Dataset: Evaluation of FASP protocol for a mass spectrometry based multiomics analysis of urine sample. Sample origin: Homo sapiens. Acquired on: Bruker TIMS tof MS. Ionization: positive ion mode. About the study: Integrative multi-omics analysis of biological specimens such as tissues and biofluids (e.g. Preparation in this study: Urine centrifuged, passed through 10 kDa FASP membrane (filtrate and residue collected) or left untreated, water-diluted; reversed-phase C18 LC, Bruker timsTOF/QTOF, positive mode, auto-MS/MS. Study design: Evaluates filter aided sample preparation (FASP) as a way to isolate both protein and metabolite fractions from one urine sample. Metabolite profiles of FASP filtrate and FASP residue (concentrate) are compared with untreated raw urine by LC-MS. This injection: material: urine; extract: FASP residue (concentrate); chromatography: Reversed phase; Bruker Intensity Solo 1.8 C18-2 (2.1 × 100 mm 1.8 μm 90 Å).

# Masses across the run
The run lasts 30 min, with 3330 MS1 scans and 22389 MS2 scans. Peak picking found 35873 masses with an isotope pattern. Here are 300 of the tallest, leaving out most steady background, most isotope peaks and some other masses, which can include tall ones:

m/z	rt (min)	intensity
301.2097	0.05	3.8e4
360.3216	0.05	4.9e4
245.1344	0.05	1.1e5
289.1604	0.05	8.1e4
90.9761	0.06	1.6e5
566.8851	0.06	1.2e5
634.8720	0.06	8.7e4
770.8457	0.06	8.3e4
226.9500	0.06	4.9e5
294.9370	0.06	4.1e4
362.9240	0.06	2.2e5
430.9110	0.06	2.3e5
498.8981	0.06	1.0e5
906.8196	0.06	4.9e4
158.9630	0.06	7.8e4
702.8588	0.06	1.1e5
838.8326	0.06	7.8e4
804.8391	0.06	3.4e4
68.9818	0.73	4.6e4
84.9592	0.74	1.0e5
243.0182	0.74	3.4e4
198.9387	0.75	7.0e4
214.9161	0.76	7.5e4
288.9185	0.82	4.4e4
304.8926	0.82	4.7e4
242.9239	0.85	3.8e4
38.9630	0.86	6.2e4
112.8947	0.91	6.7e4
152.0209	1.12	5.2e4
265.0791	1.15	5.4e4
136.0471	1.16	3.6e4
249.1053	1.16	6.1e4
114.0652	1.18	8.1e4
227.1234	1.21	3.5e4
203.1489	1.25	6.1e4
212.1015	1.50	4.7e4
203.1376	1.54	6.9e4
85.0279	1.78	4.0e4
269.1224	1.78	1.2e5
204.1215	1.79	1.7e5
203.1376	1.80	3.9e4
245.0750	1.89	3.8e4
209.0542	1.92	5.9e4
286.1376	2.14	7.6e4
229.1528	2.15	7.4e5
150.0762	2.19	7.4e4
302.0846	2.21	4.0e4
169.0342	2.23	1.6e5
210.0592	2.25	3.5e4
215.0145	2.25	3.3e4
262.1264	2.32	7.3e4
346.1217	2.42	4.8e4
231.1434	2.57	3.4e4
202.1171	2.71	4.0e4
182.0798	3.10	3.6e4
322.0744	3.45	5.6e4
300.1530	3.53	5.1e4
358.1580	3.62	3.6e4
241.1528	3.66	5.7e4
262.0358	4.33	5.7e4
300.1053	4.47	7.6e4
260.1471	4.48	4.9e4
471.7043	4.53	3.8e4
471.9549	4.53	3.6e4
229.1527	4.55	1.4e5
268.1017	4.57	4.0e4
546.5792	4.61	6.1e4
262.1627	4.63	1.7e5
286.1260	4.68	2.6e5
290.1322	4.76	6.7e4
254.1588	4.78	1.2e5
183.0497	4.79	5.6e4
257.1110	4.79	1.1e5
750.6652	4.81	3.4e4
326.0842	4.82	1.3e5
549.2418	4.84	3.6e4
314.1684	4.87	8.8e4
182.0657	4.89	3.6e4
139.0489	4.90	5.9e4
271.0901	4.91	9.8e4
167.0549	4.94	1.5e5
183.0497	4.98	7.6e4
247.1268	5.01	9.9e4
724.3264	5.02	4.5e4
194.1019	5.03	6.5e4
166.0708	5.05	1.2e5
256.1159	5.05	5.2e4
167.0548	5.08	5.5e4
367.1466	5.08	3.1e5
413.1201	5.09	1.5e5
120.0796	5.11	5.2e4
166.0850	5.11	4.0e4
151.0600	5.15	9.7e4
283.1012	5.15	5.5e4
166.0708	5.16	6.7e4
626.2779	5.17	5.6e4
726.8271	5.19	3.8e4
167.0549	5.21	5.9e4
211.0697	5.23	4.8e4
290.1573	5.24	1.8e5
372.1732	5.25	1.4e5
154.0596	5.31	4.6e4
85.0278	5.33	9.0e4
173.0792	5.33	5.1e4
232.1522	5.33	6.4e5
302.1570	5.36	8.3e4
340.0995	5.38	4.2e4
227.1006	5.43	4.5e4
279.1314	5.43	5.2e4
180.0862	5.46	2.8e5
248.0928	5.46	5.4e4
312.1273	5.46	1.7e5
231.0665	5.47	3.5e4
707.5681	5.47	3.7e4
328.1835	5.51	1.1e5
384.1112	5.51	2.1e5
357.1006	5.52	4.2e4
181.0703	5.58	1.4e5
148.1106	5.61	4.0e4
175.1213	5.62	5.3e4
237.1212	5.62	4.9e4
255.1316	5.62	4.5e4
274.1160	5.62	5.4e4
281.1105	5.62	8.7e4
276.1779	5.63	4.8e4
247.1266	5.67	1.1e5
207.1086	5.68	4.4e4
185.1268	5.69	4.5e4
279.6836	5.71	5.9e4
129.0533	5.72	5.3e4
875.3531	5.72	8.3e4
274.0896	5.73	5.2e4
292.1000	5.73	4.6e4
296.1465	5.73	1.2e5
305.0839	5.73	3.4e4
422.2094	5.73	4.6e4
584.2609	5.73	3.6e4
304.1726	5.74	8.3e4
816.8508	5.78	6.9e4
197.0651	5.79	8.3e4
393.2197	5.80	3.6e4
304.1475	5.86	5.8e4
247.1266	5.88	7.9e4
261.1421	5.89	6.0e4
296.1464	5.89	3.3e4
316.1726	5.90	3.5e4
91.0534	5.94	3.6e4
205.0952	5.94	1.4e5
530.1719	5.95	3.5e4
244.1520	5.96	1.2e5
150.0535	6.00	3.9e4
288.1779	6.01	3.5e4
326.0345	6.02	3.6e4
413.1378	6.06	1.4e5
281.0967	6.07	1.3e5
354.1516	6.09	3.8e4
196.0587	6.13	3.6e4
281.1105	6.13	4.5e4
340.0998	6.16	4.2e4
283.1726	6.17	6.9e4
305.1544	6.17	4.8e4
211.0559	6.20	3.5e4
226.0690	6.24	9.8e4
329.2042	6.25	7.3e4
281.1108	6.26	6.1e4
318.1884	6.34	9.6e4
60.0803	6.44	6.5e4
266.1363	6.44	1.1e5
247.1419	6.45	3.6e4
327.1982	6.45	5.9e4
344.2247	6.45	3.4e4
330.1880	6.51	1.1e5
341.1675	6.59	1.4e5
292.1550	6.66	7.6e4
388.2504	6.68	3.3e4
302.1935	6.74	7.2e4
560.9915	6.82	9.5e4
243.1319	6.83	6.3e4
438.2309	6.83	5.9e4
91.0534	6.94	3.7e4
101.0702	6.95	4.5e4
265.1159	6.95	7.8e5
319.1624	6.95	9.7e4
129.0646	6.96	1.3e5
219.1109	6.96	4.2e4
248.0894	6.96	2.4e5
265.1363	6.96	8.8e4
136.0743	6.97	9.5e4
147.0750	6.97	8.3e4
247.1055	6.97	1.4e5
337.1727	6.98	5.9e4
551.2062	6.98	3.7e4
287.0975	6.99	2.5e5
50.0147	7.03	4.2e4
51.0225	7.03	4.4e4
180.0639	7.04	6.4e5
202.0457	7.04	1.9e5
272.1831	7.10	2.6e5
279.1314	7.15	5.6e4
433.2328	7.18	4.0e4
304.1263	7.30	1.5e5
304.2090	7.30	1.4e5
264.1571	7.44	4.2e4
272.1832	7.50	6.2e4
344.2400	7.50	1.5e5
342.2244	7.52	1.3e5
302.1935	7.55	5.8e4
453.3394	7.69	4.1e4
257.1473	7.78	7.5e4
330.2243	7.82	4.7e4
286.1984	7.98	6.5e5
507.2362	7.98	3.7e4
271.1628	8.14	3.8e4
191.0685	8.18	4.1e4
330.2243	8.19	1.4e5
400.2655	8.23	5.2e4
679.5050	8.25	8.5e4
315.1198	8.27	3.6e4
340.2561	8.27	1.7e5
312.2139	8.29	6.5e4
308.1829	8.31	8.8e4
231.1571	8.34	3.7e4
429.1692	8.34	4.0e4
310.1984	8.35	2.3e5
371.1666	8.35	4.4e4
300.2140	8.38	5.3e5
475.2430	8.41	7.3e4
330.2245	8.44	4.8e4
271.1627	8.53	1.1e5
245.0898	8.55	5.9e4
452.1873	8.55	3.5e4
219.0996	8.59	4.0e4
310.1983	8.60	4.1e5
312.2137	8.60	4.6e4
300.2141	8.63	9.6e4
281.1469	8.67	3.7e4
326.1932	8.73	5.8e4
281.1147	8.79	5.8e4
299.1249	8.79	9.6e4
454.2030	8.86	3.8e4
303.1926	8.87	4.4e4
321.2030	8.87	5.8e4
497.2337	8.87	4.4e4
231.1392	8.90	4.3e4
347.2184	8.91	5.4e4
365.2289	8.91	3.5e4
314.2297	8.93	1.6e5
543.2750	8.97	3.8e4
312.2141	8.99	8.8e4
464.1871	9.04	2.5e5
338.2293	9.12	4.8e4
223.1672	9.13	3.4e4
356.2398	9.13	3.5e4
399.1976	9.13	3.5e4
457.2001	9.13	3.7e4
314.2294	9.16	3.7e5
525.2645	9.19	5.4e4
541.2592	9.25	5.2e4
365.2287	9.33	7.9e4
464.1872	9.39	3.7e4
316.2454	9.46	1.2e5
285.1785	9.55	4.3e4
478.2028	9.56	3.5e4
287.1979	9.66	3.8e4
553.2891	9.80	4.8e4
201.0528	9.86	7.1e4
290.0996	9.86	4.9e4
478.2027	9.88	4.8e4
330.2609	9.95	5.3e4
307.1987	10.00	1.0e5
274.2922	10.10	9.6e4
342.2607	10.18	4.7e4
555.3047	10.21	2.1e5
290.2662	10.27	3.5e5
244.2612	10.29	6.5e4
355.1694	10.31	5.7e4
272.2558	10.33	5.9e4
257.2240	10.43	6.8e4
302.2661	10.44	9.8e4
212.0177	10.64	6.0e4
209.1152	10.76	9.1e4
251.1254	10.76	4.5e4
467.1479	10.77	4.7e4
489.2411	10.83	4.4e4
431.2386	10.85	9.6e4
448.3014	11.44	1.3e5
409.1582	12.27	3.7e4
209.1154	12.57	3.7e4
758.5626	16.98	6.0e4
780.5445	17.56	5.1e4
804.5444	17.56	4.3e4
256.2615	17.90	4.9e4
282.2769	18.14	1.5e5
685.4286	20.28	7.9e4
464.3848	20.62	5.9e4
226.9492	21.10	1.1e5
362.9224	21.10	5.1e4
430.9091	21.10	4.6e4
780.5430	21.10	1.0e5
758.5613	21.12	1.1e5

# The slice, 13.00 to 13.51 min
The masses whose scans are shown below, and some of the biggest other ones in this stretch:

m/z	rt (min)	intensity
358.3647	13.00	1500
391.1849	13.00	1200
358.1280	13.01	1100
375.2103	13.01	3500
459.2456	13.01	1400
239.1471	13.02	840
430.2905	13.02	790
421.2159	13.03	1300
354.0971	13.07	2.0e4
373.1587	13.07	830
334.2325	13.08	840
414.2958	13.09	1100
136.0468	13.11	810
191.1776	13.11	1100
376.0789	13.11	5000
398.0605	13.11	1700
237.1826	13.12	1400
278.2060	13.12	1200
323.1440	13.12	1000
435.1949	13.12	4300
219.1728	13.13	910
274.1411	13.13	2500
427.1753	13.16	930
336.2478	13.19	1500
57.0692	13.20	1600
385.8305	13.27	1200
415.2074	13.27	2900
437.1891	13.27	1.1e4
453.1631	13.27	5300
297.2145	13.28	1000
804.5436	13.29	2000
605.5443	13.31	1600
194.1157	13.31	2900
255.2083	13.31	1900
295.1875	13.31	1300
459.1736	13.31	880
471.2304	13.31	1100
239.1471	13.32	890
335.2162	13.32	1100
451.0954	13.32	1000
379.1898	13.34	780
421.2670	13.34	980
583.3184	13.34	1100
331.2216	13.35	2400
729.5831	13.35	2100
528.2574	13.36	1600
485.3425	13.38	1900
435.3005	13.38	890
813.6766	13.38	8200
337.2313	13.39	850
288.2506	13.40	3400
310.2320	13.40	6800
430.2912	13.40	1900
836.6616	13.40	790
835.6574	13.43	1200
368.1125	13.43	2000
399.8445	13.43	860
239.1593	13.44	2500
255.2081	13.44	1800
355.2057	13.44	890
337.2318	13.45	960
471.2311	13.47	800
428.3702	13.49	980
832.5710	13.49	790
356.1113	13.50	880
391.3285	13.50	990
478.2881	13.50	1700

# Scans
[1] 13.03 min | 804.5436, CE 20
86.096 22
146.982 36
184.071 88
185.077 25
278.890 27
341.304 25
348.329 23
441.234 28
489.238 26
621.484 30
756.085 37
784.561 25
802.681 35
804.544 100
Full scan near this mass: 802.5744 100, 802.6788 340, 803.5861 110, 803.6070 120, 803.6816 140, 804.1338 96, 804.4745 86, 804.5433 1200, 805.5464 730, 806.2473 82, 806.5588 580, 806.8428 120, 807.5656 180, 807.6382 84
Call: Tentative composition C44H80NNaO8P+.

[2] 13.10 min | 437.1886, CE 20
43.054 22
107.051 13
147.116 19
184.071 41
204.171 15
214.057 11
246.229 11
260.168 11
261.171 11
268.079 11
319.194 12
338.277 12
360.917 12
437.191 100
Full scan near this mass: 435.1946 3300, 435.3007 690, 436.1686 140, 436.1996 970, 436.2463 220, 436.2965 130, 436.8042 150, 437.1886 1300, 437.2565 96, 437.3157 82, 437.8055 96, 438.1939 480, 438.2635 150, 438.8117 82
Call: By mass alone: 147.116 C11H15+, 43.054 C3H7+.

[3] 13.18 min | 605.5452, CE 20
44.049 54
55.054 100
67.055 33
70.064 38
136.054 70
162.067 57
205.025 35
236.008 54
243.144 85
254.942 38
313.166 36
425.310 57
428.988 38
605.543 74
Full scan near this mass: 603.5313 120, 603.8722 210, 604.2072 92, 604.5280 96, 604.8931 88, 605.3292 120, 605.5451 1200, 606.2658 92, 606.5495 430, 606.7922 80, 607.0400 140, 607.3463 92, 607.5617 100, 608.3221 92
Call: By mass alone: 70.064 C4H8N+, 55.054 C4H7+, 44.049 C2H6N+. Commonly read as 70.064 (proline immonium), though other structures fit.

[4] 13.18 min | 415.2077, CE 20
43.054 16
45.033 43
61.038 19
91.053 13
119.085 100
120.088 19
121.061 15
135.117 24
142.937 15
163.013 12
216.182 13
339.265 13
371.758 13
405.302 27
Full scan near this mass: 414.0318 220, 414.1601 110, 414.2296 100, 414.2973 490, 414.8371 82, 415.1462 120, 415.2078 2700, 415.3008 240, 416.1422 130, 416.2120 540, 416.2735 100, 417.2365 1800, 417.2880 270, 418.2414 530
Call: Tentative composition C24H31O6+.

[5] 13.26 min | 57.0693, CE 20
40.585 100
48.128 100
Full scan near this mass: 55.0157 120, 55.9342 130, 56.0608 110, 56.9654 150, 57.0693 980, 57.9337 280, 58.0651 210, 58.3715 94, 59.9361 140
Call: Tentative composition C4H9+. May be an in-source fragment. Some main peaks are unassigned, so the spectrum may be mixed.

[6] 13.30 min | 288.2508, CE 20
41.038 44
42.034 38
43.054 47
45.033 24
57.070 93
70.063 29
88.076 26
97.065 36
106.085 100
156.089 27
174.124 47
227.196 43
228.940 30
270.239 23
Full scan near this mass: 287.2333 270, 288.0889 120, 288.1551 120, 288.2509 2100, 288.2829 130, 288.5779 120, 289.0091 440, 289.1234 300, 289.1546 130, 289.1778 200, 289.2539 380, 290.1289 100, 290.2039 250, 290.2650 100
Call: C16H34NO3+; most likely C16H33NO3 as [M+H]+. No structure assigned. Estimated probability 0.81.
Assigned peaks: m/z 106.085 C4H12NO2+ (loss of C12H22O); m/z 57.070 C4H9+; m/z 45.033 C2H5O+; m/z 43.054 C3H7+; m/z 42.034 C2H4N+; m/z 41.038 C3H5+
Possible structures for C16H33NO3 [M+H]+ (probability): Lauryl diethanolamide, CCCCCCCCCCCC(=O)N(CCO)CCO (0.44); not listed (0.56)

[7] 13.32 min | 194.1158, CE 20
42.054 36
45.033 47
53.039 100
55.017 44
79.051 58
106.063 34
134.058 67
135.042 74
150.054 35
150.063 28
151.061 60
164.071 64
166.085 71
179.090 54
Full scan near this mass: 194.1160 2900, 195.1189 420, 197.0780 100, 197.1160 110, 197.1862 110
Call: Ion formula C11H16NO2+; adduct and structure open. Estimated probability 0.98.
Assigned peaks: m/z 166.085 C9H12NO2+ (loss of C2H4); m/z 151.061 C8H9NO2+•; m/z 150.054 C8H8NO2+ (loss of C3H8); m/z 135.042 C8H7O2+ (loss of C3H9N); m/z 55.017 C3H3O+ (loss of C8H13NO); m/z 53.039 C4H5+ (loss of C7H11NO2); m/z 45.033 C2H5O+ (loss of C9H11NO)
Possible structures for C11H15NO2 [M+H]+ (probability): Ethyl 4-(dimethylamino)benzoate, CCOC(=O)c1ccc(N(C)C)cc1 (0.43); methyl 4-[ethyl(methyl)amino]benzoate, CCN(C)c1ccc(C(=O)OC)cc1 (0.08); not listed (0.49)

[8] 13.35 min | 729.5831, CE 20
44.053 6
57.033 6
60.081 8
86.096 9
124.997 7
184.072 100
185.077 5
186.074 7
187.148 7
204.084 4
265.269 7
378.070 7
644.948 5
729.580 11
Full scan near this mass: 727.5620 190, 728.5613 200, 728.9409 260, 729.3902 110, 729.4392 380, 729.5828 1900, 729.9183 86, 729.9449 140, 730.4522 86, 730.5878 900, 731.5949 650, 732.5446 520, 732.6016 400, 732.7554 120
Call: SM 36:2;O2, C41H81N2O6P, [M+H]+; sphingomyelin by its class-specific fragments. Sum composition; the individual chains are not resolved.
Assigned peaks: m/z 184.072 C5H15NO4P+; m/z 124.997 C4HN2O3+; m/z 86.096 C5H12N+; m/z 60.081 C3H10N+; m/z 57.033 C3H5O+

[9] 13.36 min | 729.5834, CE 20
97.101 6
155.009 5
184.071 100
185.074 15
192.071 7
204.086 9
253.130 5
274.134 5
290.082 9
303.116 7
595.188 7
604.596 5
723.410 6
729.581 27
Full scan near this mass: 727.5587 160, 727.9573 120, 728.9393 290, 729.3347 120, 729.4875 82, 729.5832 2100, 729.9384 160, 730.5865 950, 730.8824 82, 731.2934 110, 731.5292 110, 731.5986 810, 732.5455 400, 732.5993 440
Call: [M+H]+ of SM 36:2;O2, C41H81N2O6P (rule-based lipid annotation). Only the total of carbons and double bonds is known.
Assigned peaks: m/z 729.581 precursor; m/z 253.130 C9H22N2O4P+; m/z 184.071 C5H15NO4P+; m/z 155.009 C3H8O5P+; m/z 97.101 C7H13+

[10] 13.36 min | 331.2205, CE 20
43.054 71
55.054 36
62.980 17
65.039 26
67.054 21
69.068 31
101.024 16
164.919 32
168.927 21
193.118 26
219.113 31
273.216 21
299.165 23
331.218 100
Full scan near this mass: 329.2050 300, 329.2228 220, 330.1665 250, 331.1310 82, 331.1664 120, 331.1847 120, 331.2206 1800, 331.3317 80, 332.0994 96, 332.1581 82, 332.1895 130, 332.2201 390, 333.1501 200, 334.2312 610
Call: By mass alone: 67.054 C5H7+, 55.054 C4H7+, 43.054 C3H7+.

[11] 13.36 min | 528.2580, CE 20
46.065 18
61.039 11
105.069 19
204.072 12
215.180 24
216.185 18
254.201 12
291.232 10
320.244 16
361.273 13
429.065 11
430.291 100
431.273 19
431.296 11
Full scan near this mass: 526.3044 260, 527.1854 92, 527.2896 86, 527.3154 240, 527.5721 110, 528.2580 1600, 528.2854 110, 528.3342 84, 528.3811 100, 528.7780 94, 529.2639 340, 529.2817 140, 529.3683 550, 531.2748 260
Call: By mass alone: 105.069 C8H9+, 46.065 C2H8N+.

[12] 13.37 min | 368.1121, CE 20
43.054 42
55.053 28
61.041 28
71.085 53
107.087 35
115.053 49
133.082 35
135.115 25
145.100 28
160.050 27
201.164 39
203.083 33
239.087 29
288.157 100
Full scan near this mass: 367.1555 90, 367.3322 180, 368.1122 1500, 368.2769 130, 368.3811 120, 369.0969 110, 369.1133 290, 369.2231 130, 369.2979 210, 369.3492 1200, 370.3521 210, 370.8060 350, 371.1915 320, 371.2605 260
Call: Precursor loses SO3 to 288.157. By mass alone: 145.100 C11H13+, 71.085 C5H11+, 43.054 C3H7+.

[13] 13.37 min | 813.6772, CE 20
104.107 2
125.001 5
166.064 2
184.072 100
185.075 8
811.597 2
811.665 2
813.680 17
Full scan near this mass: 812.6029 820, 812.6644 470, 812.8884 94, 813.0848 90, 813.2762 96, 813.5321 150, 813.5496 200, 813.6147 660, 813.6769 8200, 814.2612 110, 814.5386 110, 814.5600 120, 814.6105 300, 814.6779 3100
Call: SM 42:2;O2, C47H93N2O6P, [M+H]+; sphingomyelin by its class-specific fragments. Sum composition; the individual chains are not resolved.
Assigned peaks: m/z 813.680 precursor; m/z 184.072 C5H15NO4P+

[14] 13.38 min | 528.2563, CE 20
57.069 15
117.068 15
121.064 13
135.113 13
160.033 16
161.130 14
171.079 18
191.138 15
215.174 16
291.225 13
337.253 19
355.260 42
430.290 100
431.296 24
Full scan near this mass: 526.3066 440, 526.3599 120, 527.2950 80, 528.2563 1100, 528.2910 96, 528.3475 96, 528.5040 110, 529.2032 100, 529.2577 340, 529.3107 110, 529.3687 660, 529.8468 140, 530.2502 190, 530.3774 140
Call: By mass alone: 121.064 C8H9O+, 57.069 C4H9+.

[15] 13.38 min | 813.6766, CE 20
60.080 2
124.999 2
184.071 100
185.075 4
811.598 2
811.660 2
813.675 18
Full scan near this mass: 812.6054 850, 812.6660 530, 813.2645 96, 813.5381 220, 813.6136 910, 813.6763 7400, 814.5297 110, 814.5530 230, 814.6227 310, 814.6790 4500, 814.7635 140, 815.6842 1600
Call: [M+H]+ of SM 42:2;O2, C47H93N2O6P (rule-based lipid annotation). Sum composition; the individual chains are not resolved.
Assigned peaks: m/z 813.675 precursor; m/z 184.071 C5H15NO4P+

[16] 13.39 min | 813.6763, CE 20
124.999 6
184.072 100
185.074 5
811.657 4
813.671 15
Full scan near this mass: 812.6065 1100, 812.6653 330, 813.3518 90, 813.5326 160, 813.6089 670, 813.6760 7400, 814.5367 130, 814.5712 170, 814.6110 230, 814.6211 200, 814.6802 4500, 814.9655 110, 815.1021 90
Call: Level 3: SM 42:2;O2 | C47H93N2O6P | [M+H]+. Only the total of carbons and double bonds is known.
Assigned peaks: m/z 813.671 precursor; m/z 184.072 C5H15NO4P+; m/z 124.999 C2H6O4P+

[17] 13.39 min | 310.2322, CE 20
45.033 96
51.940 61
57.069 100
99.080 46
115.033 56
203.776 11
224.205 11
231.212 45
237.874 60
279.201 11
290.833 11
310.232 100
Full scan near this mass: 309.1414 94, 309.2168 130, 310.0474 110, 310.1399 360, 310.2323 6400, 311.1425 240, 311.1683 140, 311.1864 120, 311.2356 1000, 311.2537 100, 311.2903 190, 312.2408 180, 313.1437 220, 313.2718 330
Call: Tentative composition C16H33NNaO3+. This ion alone may not settle the call.

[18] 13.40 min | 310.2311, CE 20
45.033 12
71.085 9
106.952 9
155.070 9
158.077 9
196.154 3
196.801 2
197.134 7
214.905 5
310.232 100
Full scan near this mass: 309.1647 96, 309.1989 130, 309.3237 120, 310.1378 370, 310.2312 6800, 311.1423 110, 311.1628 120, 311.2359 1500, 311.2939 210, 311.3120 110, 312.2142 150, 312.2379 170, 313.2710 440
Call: By mass alone: 71.085 C5H11+, 45.033 C2H5O+.

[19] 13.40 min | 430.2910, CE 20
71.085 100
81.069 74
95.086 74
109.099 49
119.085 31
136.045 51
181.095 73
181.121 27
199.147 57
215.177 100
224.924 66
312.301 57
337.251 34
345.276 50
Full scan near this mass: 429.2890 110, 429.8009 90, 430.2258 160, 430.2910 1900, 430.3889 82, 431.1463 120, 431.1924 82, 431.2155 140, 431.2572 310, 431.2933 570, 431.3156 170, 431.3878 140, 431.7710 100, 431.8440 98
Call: Tentative composition C26H40NO4+. Estimated probability 0.67.
Assigned peaks: m/z 345.276 C23H37O2+ (loss of C3H3NO2); m/z 337.251 C24H33O+ (loss of C2H7NO3); m/z 215.177 C16H23+; m/z 199.147 C15H19+; m/z 181.121 C11H17O2+; m/z 119.085 C9H11+; m/z 95.086 C7H11+; m/z 81.069 C6H9+; m/z 71.085 C5H11+

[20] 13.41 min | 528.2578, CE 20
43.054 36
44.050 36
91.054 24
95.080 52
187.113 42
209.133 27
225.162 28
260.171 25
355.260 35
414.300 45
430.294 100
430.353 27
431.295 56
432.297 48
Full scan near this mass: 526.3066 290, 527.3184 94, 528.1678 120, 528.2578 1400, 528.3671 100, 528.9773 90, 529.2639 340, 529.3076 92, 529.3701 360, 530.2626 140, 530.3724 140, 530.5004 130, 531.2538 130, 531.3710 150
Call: Tentative composition C26H42NO8S+.

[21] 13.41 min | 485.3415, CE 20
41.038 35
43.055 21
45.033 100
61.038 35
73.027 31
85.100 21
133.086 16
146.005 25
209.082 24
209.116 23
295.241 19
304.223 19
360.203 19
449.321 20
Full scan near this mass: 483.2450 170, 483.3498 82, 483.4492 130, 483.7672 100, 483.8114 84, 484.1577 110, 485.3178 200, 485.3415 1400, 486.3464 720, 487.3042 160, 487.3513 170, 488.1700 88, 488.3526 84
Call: Precursor loses 2 H2O to 449.321. By mass alone: 85.100 C6H13+, 73.027 C3H5O2+, 45.033 C2H5O+, 41.038 C3H5+.

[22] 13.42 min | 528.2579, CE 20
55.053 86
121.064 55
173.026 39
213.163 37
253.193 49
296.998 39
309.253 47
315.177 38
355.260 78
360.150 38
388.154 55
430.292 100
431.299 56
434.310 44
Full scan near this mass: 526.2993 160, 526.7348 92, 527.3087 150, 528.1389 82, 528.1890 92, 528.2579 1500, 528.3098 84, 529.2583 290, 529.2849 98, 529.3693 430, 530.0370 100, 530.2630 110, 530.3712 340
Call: By mass alone: 121.064 C8H9O+, 55.053 C4H7+.

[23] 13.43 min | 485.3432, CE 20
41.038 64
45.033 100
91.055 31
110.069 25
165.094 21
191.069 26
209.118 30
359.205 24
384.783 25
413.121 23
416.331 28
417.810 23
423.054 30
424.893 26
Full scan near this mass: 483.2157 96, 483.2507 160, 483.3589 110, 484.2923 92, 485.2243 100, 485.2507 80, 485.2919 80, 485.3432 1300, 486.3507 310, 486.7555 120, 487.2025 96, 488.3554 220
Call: By mass alone: 45.033 C2H5O+, 41.038 C3H5+.

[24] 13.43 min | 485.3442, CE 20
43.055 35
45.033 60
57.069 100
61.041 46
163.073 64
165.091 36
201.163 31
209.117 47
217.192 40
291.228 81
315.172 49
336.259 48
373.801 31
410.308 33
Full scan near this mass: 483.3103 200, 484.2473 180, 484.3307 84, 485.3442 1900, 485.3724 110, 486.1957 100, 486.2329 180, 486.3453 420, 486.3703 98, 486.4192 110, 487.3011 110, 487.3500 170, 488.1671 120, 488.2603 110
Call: By mass alone: 57.069 C4H9+, 45.033 C2H5O+.

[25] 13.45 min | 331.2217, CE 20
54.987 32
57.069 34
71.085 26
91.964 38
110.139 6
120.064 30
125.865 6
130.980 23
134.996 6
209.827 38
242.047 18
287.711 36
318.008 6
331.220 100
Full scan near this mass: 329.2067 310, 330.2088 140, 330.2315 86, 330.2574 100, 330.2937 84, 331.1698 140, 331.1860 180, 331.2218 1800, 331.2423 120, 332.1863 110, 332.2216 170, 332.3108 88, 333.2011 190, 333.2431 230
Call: By mass alone: 120.064 C4H10NO3+, 71.085 C5H11+, 57.069 C4H9+.

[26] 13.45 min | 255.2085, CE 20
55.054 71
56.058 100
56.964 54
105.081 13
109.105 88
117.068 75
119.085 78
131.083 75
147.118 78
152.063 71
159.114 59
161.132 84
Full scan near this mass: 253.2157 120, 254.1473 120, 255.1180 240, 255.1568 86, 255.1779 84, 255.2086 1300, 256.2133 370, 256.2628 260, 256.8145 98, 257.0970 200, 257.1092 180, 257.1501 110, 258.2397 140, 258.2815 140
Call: By mass alone: 119.085 C9H11+, 55.054 C4H7+.

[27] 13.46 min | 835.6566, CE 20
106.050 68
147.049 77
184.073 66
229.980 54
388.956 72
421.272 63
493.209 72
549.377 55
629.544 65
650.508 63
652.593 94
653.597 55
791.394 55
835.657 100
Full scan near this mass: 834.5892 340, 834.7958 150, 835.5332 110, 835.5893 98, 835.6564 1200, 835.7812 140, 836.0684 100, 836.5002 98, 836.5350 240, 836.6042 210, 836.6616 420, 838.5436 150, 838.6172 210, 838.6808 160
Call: Tentative composition C47H93N2NaO6P+. This ion alone may not settle the call.

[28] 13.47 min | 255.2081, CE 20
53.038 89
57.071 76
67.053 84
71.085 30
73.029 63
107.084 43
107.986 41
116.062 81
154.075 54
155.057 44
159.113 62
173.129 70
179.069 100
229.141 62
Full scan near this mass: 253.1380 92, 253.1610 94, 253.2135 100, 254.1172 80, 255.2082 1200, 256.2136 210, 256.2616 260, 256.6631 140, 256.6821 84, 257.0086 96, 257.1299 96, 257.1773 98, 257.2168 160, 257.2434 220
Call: By mass alone: 71.085 C5H11+, 53.038 C4H5+.

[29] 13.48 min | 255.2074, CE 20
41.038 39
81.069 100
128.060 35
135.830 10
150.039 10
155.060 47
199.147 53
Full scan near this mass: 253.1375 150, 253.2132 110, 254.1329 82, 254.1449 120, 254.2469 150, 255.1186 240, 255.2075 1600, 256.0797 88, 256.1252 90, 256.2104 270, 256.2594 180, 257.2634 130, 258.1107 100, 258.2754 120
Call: By mass alone: 81.069 C6H9+, 41.038 C3H5+.

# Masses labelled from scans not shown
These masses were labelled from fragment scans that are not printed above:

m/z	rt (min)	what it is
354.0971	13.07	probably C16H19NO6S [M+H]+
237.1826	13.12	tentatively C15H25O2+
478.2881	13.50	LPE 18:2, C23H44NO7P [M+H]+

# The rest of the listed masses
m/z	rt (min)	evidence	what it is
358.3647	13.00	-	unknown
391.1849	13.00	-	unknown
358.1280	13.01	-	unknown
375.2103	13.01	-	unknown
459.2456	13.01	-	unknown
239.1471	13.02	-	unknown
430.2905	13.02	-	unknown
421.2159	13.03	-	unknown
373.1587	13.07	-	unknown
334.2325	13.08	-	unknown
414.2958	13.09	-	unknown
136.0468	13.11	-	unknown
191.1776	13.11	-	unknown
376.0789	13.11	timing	probably [M+Na]+ of the molecule that gives 354.0971 (C16H19NO6S)
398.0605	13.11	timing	probably [M+2Na-H]+ of the molecule that gives 354.0971 (C16H19NO6S)
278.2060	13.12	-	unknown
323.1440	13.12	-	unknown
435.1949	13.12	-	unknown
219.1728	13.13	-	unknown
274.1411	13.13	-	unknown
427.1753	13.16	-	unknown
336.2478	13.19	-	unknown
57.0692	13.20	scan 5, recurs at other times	tentatively C4H9+ (the spectrum may be mixed) (perhaps background, or a peak's tail)
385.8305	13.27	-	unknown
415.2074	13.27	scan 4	tentatively C24H31O6+, which with 437.1891 and 453.1631 fits [M+H]+ of C24H30O6
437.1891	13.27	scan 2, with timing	probably [M+Na]+ of the molecule that gives 415.2074 (tentatively C24H30O6)
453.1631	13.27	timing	probably [M+K]+ of the molecule that gives 415.2074 (tentatively C24H30O6)
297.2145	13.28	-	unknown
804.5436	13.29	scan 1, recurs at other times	tentatively C44H80NNaO8P+ (perhaps background, or a peak's tail)
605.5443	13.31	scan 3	unknown
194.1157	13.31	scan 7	C11H16NO2+
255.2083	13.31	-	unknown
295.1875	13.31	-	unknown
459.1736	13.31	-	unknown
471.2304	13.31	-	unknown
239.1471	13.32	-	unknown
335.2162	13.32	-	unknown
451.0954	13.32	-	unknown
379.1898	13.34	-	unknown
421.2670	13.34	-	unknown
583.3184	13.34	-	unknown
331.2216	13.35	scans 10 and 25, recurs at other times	unknown (perhaps background, or a peak's tail)
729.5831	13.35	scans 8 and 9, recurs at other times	SM 36:2;O2, C41H81N2O6P [M+H]+ (perhaps background, or a peak's tail)
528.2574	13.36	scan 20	tentatively C26H42NO8S+
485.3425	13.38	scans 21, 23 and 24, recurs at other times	unknown (perhaps background, or a peak's tail)
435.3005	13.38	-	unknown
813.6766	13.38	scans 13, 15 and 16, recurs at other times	SM 42:2;O2, C47H93N2O6P [M+H]+ (perhaps background, or a peak's tail)
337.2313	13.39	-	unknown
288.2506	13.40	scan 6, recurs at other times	probably C16H33NO3 [M+H]+ (perhaps background, or a peak's tail)
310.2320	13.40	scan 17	tentatively C16H33NNaO3+
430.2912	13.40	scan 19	tentatively C26H40NO4+
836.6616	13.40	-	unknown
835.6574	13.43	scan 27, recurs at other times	tentatively C47H93N2NaO6P+ (perhaps background, or a peak's tail)
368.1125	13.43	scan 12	unknown
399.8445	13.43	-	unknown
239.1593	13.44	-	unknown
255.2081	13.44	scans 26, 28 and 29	unknown
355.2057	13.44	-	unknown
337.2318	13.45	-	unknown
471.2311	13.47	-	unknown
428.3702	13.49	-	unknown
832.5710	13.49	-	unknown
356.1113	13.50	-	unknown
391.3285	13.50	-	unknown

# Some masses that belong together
- At 13.07 min, 3 masses probably come from one molecule, C16H19NO6S: 354.0971 [M+H]+, 376.0789 [M+Na]+ and 398.0605 [M+2Na-H]+.
- At 13.27 min, 3 masses probably come from one molecule, C24H30O6: 415.2074 [M+H]+, 437.1891 [M+Na]+ and 453.1631 [M+K]+.